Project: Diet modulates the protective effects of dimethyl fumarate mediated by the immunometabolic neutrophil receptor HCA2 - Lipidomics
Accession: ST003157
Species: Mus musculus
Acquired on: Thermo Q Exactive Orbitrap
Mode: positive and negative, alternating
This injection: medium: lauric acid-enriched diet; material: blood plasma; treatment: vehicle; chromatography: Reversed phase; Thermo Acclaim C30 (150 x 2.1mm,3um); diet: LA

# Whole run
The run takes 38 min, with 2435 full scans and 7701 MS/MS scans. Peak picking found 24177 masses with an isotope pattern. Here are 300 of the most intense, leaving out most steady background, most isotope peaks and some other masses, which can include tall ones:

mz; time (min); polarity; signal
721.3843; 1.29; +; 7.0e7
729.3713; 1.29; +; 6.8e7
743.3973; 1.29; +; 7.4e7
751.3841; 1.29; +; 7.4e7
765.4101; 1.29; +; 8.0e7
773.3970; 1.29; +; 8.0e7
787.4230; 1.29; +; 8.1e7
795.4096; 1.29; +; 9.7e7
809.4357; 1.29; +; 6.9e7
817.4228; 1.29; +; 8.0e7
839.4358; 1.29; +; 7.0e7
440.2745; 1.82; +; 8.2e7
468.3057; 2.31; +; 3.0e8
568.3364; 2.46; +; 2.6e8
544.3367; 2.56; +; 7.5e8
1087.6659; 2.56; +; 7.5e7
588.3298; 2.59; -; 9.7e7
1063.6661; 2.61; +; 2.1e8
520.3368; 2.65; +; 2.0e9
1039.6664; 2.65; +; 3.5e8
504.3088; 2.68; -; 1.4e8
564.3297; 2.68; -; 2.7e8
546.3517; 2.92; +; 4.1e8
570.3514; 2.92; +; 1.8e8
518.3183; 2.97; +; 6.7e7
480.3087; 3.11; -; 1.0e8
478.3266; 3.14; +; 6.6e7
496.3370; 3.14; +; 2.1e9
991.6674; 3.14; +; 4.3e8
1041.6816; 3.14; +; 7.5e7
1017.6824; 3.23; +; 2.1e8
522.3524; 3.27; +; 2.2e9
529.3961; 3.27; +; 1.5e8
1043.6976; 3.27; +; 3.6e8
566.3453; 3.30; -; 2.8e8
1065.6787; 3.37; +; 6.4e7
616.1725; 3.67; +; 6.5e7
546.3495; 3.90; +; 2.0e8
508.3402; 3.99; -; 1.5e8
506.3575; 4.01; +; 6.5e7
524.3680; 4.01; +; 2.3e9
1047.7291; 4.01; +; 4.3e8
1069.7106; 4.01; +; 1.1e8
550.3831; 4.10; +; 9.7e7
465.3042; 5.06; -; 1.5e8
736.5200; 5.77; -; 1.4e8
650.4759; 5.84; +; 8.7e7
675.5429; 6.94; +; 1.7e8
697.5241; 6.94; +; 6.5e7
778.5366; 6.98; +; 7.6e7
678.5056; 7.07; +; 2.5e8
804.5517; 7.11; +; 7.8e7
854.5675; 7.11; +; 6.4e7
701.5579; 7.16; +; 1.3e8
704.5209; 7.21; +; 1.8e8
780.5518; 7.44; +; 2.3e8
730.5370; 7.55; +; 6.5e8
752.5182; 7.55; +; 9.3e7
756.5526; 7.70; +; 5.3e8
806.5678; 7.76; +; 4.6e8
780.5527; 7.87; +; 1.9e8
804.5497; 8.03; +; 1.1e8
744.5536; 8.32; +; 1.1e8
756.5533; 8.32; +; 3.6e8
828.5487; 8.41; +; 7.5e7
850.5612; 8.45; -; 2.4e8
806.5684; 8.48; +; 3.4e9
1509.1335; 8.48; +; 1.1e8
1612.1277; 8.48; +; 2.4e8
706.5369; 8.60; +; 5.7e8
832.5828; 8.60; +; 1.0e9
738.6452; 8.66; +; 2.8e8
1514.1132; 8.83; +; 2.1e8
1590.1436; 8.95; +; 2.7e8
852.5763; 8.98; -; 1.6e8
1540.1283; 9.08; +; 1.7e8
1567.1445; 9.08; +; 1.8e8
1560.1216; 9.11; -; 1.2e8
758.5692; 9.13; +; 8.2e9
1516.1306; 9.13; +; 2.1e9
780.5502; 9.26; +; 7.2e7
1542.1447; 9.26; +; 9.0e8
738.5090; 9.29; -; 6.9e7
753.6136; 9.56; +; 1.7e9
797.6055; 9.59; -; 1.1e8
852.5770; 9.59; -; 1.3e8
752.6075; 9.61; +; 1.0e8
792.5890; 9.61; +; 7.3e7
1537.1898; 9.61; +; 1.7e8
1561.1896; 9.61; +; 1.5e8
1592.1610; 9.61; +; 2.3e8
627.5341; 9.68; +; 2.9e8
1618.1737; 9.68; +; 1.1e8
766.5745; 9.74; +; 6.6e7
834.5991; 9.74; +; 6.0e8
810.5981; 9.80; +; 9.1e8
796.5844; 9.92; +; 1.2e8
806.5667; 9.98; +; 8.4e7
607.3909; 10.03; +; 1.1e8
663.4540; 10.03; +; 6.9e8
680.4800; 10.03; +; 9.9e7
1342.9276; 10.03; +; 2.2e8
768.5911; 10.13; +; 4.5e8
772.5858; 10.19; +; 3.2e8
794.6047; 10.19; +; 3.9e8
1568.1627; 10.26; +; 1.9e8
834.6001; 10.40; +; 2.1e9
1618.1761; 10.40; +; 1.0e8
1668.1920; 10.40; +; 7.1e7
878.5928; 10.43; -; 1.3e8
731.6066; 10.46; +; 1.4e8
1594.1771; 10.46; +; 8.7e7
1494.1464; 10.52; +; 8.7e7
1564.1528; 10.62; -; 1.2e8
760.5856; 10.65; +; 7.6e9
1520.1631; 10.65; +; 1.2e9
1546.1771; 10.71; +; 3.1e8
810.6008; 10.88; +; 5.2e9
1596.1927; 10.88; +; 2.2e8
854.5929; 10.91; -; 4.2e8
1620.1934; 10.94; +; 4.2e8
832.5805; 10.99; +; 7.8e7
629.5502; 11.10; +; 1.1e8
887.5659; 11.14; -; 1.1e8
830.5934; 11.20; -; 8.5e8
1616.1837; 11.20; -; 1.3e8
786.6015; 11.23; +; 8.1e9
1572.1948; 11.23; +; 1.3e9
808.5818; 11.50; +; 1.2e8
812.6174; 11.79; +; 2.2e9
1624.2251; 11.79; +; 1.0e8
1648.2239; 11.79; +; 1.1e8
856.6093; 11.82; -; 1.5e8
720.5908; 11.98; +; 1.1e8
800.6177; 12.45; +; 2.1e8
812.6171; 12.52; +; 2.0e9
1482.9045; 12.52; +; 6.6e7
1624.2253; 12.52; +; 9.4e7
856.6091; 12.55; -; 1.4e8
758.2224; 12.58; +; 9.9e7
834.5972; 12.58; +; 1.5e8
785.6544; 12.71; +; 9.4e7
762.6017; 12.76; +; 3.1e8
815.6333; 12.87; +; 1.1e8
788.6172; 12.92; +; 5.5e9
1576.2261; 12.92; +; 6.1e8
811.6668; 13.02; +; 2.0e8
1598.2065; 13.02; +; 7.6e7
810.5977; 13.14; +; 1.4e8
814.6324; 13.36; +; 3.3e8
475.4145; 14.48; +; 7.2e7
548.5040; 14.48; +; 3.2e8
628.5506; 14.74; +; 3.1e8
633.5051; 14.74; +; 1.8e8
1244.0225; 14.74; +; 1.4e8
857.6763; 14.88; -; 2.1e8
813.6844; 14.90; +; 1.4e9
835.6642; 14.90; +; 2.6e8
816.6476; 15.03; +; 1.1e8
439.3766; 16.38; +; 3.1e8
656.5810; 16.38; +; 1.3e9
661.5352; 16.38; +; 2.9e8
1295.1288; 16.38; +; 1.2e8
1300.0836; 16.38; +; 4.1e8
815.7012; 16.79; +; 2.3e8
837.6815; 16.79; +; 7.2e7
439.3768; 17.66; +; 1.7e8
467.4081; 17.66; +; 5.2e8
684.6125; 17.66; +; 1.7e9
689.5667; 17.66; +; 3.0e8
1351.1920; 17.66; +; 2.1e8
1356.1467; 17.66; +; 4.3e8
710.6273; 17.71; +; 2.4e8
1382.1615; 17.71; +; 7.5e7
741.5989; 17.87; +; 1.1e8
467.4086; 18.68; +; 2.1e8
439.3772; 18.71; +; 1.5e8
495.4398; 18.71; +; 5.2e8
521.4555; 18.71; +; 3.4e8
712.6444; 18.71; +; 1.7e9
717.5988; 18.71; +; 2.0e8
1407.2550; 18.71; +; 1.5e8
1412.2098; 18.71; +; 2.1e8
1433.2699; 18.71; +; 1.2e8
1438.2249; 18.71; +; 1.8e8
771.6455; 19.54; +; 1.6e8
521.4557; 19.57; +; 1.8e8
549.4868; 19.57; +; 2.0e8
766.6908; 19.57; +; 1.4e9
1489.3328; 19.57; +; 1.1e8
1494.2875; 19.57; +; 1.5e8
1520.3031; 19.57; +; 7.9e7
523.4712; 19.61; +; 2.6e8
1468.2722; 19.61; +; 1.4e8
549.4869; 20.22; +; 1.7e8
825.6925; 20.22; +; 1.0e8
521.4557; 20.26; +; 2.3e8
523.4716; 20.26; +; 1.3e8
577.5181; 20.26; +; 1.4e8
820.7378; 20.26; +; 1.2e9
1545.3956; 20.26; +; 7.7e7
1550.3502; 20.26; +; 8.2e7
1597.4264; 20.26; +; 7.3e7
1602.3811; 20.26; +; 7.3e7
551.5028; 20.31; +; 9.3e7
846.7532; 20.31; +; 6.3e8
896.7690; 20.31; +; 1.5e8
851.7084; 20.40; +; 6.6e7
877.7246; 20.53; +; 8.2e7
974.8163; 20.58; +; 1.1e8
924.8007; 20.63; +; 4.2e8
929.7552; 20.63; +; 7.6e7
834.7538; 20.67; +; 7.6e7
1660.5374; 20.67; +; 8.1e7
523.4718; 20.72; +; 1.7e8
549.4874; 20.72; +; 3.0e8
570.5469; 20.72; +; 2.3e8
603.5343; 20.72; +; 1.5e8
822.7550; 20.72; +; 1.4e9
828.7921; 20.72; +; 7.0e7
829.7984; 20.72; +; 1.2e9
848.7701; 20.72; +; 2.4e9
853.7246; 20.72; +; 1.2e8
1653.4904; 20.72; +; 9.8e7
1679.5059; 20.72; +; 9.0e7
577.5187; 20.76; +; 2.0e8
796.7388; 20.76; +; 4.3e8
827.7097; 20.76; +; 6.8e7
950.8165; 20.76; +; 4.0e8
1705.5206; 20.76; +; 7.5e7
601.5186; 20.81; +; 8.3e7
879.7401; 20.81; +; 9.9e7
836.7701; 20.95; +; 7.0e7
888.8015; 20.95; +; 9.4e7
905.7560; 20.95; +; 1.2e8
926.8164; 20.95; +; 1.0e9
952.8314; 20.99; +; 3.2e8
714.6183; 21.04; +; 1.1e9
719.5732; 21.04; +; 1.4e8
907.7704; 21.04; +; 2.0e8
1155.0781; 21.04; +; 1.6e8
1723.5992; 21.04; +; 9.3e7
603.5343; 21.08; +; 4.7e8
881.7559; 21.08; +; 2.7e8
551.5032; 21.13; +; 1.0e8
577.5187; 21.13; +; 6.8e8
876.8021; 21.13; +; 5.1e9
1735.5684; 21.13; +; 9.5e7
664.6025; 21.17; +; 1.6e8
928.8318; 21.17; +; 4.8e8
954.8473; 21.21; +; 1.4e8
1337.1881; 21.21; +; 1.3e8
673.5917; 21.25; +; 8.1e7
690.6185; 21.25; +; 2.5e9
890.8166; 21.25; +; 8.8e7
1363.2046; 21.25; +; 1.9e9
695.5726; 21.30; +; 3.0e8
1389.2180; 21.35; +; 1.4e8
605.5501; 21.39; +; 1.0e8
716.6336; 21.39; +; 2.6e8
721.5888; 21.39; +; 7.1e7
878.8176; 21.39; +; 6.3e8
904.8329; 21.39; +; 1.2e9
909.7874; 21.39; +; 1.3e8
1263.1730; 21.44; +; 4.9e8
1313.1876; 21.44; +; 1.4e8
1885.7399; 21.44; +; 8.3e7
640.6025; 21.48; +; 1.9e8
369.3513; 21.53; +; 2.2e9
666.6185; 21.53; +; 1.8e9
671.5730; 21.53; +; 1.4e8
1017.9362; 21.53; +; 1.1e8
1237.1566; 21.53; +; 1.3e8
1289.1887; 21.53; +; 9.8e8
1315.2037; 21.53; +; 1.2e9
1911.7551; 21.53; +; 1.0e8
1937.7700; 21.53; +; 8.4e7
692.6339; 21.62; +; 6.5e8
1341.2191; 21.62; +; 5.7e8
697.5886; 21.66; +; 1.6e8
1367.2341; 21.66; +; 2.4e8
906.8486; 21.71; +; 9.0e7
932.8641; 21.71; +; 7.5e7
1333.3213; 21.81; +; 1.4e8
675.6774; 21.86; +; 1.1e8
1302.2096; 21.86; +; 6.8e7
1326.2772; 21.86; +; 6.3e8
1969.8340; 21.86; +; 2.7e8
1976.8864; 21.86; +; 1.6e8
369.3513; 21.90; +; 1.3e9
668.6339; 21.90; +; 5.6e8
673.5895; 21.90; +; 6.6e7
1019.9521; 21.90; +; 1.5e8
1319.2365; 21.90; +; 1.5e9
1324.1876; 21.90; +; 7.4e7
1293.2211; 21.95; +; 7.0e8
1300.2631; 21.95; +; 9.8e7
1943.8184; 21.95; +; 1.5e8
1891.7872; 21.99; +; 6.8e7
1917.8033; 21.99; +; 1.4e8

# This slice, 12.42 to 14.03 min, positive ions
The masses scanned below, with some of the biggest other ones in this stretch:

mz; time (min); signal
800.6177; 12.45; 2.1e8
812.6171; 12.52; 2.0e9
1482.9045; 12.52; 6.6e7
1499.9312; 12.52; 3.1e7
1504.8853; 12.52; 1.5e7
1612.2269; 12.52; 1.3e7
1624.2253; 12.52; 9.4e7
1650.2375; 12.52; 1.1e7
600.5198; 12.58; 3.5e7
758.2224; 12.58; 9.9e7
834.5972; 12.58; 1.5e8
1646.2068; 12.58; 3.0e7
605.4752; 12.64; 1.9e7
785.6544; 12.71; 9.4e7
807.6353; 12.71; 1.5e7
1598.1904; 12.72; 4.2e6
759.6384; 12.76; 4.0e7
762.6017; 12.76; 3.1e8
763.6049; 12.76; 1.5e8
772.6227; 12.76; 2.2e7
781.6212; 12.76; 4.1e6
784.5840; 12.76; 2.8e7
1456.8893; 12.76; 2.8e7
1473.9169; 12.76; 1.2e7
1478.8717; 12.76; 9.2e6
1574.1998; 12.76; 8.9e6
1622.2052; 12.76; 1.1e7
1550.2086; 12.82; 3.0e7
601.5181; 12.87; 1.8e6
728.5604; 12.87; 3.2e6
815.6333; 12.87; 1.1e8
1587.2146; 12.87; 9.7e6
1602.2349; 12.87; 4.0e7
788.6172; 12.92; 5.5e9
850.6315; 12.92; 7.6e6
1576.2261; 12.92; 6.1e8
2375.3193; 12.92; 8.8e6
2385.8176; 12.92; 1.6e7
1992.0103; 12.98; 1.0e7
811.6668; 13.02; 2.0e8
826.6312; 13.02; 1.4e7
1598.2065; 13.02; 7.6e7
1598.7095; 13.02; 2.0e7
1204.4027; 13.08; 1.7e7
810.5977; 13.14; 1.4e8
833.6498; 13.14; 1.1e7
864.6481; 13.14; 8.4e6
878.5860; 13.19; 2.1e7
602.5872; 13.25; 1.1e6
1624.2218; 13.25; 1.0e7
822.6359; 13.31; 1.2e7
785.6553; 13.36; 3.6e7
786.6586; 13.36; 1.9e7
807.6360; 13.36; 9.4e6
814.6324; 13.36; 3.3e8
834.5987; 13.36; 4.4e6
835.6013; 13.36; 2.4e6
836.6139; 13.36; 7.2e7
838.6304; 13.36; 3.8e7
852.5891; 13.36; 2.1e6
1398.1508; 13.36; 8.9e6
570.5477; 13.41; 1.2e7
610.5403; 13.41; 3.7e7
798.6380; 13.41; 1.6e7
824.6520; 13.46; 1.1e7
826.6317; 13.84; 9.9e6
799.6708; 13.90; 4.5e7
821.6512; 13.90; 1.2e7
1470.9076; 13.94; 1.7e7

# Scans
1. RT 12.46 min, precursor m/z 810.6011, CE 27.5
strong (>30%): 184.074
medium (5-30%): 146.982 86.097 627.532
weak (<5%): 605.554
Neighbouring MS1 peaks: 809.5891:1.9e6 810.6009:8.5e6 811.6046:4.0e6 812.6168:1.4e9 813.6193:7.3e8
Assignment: Lipid PC 38:4 (C46H84NO8P, [M+H]+); chains and positions are not fixed.
Peak assignments: 184.074 = C5H15NO4P+; 86.097 = C5H12N+

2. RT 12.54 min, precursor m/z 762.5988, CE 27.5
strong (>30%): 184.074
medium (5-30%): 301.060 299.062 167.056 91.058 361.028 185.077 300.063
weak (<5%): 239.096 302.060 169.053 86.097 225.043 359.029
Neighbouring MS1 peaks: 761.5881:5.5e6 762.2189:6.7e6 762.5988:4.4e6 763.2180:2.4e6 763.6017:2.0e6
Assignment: Lipid PC 34:0 (C42H84NO8P, [M+H]+); chains and positions are not fixed.
Peak assignments: 184.074 = C5H15NO4P+

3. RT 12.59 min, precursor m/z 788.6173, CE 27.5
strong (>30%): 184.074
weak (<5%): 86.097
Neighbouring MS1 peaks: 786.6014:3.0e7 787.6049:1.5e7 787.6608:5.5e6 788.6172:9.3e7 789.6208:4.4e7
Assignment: [M+H]+ of PC 36:1, C44H86NO8P (rule-based lipid annotation).
Peak assignments: 184.074 = C5H15NO4P+

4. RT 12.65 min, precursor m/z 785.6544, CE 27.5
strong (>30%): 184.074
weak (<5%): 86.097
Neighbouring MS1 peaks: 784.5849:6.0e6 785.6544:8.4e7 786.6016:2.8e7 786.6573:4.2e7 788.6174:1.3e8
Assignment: Likely the lipid SM 40:2;O2 (C45H89N2O6P, [M+H]+).
Peak assignments: 184.074 = C5H15NO4P+

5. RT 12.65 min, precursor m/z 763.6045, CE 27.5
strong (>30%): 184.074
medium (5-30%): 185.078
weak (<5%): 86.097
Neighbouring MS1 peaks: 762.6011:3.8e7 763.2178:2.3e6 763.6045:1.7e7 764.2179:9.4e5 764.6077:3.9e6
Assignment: Likely the lipid PC 34:0 (C42H84NO8P, [M+H]+). What was isolated is the M+1 isotope of that ion.

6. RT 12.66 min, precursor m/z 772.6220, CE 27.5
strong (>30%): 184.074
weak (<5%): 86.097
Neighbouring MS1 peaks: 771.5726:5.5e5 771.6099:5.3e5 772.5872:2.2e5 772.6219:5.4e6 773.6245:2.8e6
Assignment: [M+H]+ of PC O-36:2, C44H86NO7P (rule-based lipid annotation).
Peak assignments: 184.074 = C5H15NO4P+

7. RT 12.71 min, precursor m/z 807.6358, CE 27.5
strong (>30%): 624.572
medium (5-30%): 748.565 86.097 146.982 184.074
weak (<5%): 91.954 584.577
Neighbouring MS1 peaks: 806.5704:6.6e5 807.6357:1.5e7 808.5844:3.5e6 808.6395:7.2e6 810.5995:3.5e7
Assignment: Comes out with scan 4, and together they fit one molecule, C45H89N2O6P, as [M+H]+ there and [M+Na]+ here. Lipid SM 40:2;O2 (C45H89N2O6P, [M+Na]+); chains and positions are not fixed.
Peak assignments: 748.565 = C42H80NNaO6P+ (C3H9N lost); 146.982 = C2H5NaO4P+; 86.097 = C5H12N+

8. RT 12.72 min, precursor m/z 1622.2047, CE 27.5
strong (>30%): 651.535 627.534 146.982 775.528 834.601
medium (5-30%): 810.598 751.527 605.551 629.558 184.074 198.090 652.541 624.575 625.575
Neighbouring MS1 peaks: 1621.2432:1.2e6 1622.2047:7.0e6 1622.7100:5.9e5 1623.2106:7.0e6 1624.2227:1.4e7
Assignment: Best ion formula, uncertain: C90H172N2NaO16P2+. This ion alone may not settle the call. Much of the strong signal is not assigned to this ion.

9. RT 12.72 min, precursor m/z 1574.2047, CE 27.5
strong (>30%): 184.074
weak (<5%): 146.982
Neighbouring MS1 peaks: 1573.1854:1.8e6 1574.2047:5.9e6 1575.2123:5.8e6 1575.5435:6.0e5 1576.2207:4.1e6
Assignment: Likely the lipid PC 35:0 (C43H86NO8P, [2M+Na]+). This ion alone may not settle the call.
Peak assignments: 146.982 = C2H5NaO4P+

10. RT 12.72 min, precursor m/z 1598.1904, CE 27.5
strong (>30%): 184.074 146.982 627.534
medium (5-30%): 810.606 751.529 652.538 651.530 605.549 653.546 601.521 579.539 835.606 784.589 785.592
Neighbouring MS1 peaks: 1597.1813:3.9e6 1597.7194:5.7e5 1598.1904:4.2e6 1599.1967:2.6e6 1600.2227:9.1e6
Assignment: Likely the lipid PC 36:1 (C44H86NO8P, [2M+Na]+). This ion alone may not settle the call.
Peak assignments: 146.982 = C2H5NaO4P+

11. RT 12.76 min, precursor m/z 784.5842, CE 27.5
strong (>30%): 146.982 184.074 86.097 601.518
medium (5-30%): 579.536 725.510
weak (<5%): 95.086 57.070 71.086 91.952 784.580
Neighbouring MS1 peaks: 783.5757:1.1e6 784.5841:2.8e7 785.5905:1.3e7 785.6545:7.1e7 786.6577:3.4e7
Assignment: This mass peaks at the same time as that of scan 2, and together they fit one molecule, C42H84NO8P, as [M+H]+ there and [M+Na]+ here. Level 3: C42H84NO8P | [M+Na]+ | PC 34:0 or isomer. Only the total of carbons and double bonds is known. Compound class: phosphatidylcholine.
Peak assignments: 784.580 = precursor; 725.510 = C39H75NaO8P+ (C3H9N lost); 146.982 = C2H5NaO4P+; 95.086 = C7H11+; 86.097 = C5H12N+; 71.086 = C5H11+

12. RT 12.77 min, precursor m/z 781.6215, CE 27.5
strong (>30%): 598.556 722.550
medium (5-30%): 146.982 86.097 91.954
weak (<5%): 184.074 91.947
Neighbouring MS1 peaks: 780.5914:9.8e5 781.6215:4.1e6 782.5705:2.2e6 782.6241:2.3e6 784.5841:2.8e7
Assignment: C43H87N2NaO6P+; most likely C43H87N2O6P as [M+Na]+. No structure assigned. Class: Sphingolipids.
Peak assignments: 722.550 = C40H78NNaO6P+ (C3H9N lost); 146.982 = C2H5NaO4P+; 86.097 = C5H12N+

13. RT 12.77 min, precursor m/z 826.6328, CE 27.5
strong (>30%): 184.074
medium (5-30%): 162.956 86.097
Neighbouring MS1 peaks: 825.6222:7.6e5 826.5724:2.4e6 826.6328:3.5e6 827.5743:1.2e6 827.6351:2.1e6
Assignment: Ion formula C47H89NO8P+; adduct and structure open. Class: Glycerophospholipids.
Peak assignments: 184.074 = C5H15NO4P+; 86.097 = C5H12N+

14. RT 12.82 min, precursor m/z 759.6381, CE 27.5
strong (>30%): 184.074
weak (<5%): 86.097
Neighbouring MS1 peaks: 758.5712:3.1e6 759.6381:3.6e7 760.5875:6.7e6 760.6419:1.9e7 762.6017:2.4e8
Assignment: Appears at about the same time as scan 12, and together they fit one molecule, C43H87N2O6P, as [M+Na]+ there and [M+H]+ here. [M+H]+ of SM 38:1;O2, C43H87N2O6P (rule-based lipid annotation). Sum composition; the individual chains are not resolved.
Peak assignments: 184.074 = C5H15NO4P+

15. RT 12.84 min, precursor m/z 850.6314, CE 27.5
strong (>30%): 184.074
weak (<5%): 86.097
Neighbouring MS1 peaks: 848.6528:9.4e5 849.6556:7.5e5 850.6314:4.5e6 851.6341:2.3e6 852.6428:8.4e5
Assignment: Ion formula C49H89NO8P+; adduct and structure open. Class: Glycerophospholipids.
Peak assignments: 184.074 = C5H15NO4P+; 86.097 = C5H12N+

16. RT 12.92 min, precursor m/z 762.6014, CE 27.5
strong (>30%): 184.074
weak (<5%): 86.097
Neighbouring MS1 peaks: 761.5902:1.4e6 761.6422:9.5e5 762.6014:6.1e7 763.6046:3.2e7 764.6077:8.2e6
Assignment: C42H85NO8P+; most likely C42H84NO8P as [M+H]+. No structure assigned. Class: Glycerophospholipids.
Peak assignments: 184.074 = C5H15NO4P+

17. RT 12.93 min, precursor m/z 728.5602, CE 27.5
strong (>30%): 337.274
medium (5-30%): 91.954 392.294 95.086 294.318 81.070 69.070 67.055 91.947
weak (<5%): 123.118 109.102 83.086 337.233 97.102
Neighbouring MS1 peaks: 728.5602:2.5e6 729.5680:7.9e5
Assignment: Ion formula C41H79NO7P+; adduct and structure open. Class: Glycerophospholipids.
Peak assignments: 337.274 = C21H37O3+; 294.318 = C20H40N+; 123.118 = C9H15+; 109.102 = C8H13+; 95.086 = C7H11+; 83.086 = C6H11+; 81.070 = C6H9+; 69.070 = C5H9+; 67.055 = C5H7+

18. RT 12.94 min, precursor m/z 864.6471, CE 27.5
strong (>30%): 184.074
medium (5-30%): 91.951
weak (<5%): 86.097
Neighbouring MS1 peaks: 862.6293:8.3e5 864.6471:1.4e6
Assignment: phosphatidylcholine; PC 42:5; C50H90NO8P; [M+H]+.
Peak assignments: 184.074 = C5H15NO4P+

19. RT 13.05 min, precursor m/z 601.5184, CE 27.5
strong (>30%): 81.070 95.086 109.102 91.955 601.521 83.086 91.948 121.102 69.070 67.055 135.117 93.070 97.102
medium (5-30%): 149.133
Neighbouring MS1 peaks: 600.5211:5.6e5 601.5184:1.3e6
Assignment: Best ion formula, uncertain: C39H69O4+.
Peak assignments: 601.521 = precursor; 149.133 = C11H17+; 135.117 = C10H15+; 121.102 = C9H13+; 109.102 = C8H13+; 97.102 = C7H13+; 95.086 = C7H11+; 93.070 = C7H9+; 83.086 = C6H11+; 81.070 = C6H9+; 69.070 = C5H9+; 67.055 = C5H7+

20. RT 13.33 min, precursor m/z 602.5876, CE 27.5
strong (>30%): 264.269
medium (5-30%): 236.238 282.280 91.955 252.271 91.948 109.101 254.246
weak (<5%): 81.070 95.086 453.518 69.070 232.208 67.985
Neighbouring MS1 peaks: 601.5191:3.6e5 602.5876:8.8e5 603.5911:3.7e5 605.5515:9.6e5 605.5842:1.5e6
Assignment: The fragments point to ceramide: Cer 18:1;O2/22:1, C40H77NO3, [M+H-H2O]+.
Peak assignments: 282.280 = C18H36NO+; 264.269 = C18H34N+; 254.246 = C16H32NO+; 252.271 = C17H34N+; 236.238 = C16H30N+; 232.208 = C16H26N+; 109.101 = C8H13+; 95.086 = C7H11+; 81.070 = C6H9+; 69.070 = C5H9+

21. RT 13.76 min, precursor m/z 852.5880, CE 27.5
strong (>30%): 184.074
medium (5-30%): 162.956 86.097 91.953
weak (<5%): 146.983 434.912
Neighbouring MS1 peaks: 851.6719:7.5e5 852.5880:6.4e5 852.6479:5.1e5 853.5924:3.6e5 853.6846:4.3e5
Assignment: Likely the lipid PC 38:2 (C46H88NO8P, [M+K]+). This ion alone may not settle the call.
Peak assignments: 162.956 = C2H5KO4P+; 86.097 = C5H12N+

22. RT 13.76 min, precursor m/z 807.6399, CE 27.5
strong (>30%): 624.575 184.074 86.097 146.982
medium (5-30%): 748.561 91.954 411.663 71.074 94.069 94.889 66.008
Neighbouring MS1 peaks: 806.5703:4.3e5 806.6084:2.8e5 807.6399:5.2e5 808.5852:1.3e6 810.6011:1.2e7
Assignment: A weak lead: SM 40:2;O2, C45H89N2O6P, [M+Na]+.
Peak assignments: 748.561 = C42H80NNaO6P+ (C3H9N lost); 86.097 = C5H12N+

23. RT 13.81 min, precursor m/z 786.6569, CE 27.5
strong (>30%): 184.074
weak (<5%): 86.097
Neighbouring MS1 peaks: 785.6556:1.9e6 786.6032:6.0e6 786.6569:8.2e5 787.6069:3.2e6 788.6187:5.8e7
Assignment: Likely the lipid SM 40:2;O2 (C45H89N2O6P, [M+H]+). What was isolated is the M+1 isotope of that ion. The spectrum may be mixed.

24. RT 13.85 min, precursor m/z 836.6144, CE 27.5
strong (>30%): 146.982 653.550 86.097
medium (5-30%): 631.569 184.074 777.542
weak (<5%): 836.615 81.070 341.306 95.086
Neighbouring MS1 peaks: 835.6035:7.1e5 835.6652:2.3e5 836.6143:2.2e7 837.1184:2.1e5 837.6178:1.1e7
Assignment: Elutes with scan 21, and the two masses fit one molecule, C46H88NO8P, as [M+K]+ there and [M+Na]+ here. The ion is then C46H88NNaO8P+.
Peak assignments: 836.615 = precursor; 777.542 = C43H79NaO8P+ (C3H9N lost); 146.982 = C2H5NaO4P+; 86.097 = C5H12N+

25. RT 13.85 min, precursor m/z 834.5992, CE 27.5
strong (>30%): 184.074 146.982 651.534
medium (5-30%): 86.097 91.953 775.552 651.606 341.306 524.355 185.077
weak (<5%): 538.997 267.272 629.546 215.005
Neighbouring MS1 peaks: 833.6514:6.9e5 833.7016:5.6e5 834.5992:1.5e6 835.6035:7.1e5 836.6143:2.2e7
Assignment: Best ion formula, uncertain: C46H86NNaO8P+. Class: Glycerophospholipids.
Peak assignments: 341.306 = C21H41O3+; 146.982 = C2H5NaO4P+; 86.097 = C5H12N+

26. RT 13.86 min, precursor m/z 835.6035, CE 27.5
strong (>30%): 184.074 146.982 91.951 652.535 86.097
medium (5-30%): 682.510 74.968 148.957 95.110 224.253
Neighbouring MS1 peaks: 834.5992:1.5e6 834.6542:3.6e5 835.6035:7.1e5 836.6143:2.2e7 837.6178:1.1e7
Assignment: Likely the lipid PC 40:6 (C48H84NO8P, [M+H]+). What was isolated is the M+1 isotope of that ion.

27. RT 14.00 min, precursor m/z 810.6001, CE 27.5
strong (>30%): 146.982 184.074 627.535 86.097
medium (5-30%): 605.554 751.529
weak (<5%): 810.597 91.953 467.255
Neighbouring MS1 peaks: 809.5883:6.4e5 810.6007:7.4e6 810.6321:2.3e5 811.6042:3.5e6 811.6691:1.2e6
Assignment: Ion formula C44H86NNaO8P+; adduct and structure open. Class: Glycerophospholipids.
Peak assignments: 810.597 = precursor; 751.529 = C41H77NaO8P+ (C3H9N lost); 146.982 = C2H5NaO4P+; 86.097 = C5H12N+

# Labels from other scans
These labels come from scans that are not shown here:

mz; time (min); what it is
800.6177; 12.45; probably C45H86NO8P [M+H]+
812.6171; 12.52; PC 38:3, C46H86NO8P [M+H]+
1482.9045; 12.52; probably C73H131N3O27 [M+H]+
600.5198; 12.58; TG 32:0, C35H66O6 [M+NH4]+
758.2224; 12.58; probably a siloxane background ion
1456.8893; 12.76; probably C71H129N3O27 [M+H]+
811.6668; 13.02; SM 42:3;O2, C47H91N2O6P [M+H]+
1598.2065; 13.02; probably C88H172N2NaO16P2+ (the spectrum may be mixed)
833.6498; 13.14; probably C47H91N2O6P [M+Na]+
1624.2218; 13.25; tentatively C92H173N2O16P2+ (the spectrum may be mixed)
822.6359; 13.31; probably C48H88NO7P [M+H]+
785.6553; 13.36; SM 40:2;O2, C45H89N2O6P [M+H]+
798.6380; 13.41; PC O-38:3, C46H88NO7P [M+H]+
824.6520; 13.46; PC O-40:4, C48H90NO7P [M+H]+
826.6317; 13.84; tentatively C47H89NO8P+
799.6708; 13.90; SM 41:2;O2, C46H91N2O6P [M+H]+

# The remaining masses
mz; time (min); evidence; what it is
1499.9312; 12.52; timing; probably [M+NH4]+ of the molecule that gives 1482.9045 (C73H131N3O27)
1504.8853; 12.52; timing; probably [M+Na]+ of the molecule that gives 1482.9045 (C73H131N3O27)
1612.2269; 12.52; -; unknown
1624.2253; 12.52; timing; probably [2M+H]+ of the molecule that gives 812.6171 (PC 38:3)
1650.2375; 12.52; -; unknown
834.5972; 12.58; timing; probably [M+Na]+ of the molecule that gives 812.6171 (PC 38:3)
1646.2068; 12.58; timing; probably [2M+Na]+ of the molecule that gives 812.6171 (PC 38:3)
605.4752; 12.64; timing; probably [M+Na]+ of the molecule that gives 600.5198 (TG 32:0)
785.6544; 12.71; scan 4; likely SM 40:2;O2, C45H89N2O6P [M+H]+
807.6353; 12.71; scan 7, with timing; probably [M+Na]+ of the molecule that gives 785.6544 (likely SM 40:2;O2)
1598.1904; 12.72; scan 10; likely PC 36:1, C44H86NO8P [2M+Na]+
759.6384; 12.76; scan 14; SM 38:1;O2, C43H87N2O6P [M+H]+
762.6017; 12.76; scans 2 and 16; PC 34:0, C42H84NO8P [M+H]+
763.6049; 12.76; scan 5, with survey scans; probably an isotope peak of 762.6017
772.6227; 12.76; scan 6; PC O-36:2, C44H86NO7P [M+H]+
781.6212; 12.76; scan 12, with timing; probably [M+Na]+ of the molecule that gives 759.6384 (SM 38:1;O2)
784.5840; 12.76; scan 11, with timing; probably [M+Na]+ of the molecule that gives 762.6017 (PC 34:0)
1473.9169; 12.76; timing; probably [M+NH4]+ of the molecule that gives 1456.8893 (C71H129N3O27)
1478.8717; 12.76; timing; probably [M+Na]+ of the molecule that gives 1456.8893 (C71H129N3O27)
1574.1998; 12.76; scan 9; likely PC 35:0, C43H86NO8P [2M+Na]+
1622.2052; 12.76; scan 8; tentatively C90H172N2NaO16P2+ (the spectrum may be mixed)
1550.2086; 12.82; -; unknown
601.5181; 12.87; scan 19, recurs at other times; tentatively C39H69O4+ (perhaps background, or a peak's tail)
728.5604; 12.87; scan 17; C41H79NO7P+
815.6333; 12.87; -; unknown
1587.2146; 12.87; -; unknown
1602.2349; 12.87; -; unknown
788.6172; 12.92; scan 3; PC 36:1, C44H86NO8P [M+H]+
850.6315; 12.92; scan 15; C49H89NO8P+
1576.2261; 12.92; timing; probably [2M+H]+ of the molecule that gives 788.6172 (PC 36:1)
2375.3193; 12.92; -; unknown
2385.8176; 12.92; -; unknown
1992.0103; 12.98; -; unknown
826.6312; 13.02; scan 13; C47H89NO8P+
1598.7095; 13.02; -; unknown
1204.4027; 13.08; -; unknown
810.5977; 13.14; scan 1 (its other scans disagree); PC 38:4, C46H84NO8P [M+H]+
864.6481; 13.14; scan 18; PC 42:5, C50H90NO8P [M+H]+
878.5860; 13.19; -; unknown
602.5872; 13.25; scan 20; Cer 18:1;O2/22:1, C40H77NO3 [M+H-H2O]+
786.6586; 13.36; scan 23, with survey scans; probably an isotope peak of 785.6553
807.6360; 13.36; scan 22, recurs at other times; tentatively SM 40:2;O2, C45H89N2O6P [M+Na]+ (perhaps background, or a peak's tail)
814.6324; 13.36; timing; probably [M+H]+ of the molecule that gives 852.5891 (likely PC 38:2)
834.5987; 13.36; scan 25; tentatively C46H86NNaO8P+
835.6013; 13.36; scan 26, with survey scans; probably an isotope peak of 834.5987
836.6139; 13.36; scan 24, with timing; probably [M+Na]+ of the molecule that gives 852.5891 (likely PC 38:2)
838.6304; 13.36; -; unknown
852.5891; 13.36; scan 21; likely PC 38:2, C46H88NO8P [M+K]+
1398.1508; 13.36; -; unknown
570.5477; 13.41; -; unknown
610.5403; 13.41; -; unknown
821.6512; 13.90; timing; probably [M+Na]+ of the molecule that gives 799.6708 (SM 41:2;O2)
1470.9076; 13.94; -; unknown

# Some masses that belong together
- At 12.52 min, 4 masses probably come from one molecule, PC 38:3 (C46H86NO8P): 812.6171 [M+H]+, 834.5972 [M+Na]+, 1624.2253 [2M+H]+ and 1646.2068 [2M+Na]+.
- At 12.52 min, 3 masses probably come from one molecule, C73H131N3O27: 1482.9045 [M+H]+, 1504.8853 [M+Na]+ and 1499.9312 [M+NH4]+.
- At 12.58 min, 2 masses probably come from one molecule, TG 32:0 (C35H66O6): 600.5198 [M+NH4]+ and 605.4752 [M+Na]+.
- At 12.71 min, 2 masses probably come from one molecule, likely SM 40:2;O2 (C45H89N2O6P): 785.6544 [M+H]+ and 807.6353 [M+Na]+.
- At 12.76 min, 2 masses probably come from one molecule, PC 34:0 (C42H84NO8P): 762.6017 [M+H]+ and 784.5840 [M+Na]+.
- At 12.76 min, 2 masses probably come from one molecule, SM 38:1;O2 (C43H87N2O6P): 759.6384 [M+H]+ and 781.6212 [M+Na]+.
- At 12.76 min, 3 masses probably come from one molecule, C71H129N3O27: 1456.8893 [M+H]+, 1478.8717 [M+Na]+ and 1473.9169 [M+NH4]+.
- At 12.92 min, 2 masses probably come from one molecule, PC 36:1 (C44H86NO8P): 788.6172 [M+H]+ and 1576.2261 [2M+H]+.
- At 13.36 min, 3 masses probably come from one molecule, likely PC 38:2 (C46H88NO8P): 852.5891 [M+K]+, 814.6324 [M+H]+ and 836.6139 [M+Na]+.
- At 13.90 min, 2 masses probably come from one molecule, SM 41:2;O2 (C46H91N2O6P): 799.6708 [M+H]+ and 821.6512 [M+Na]+.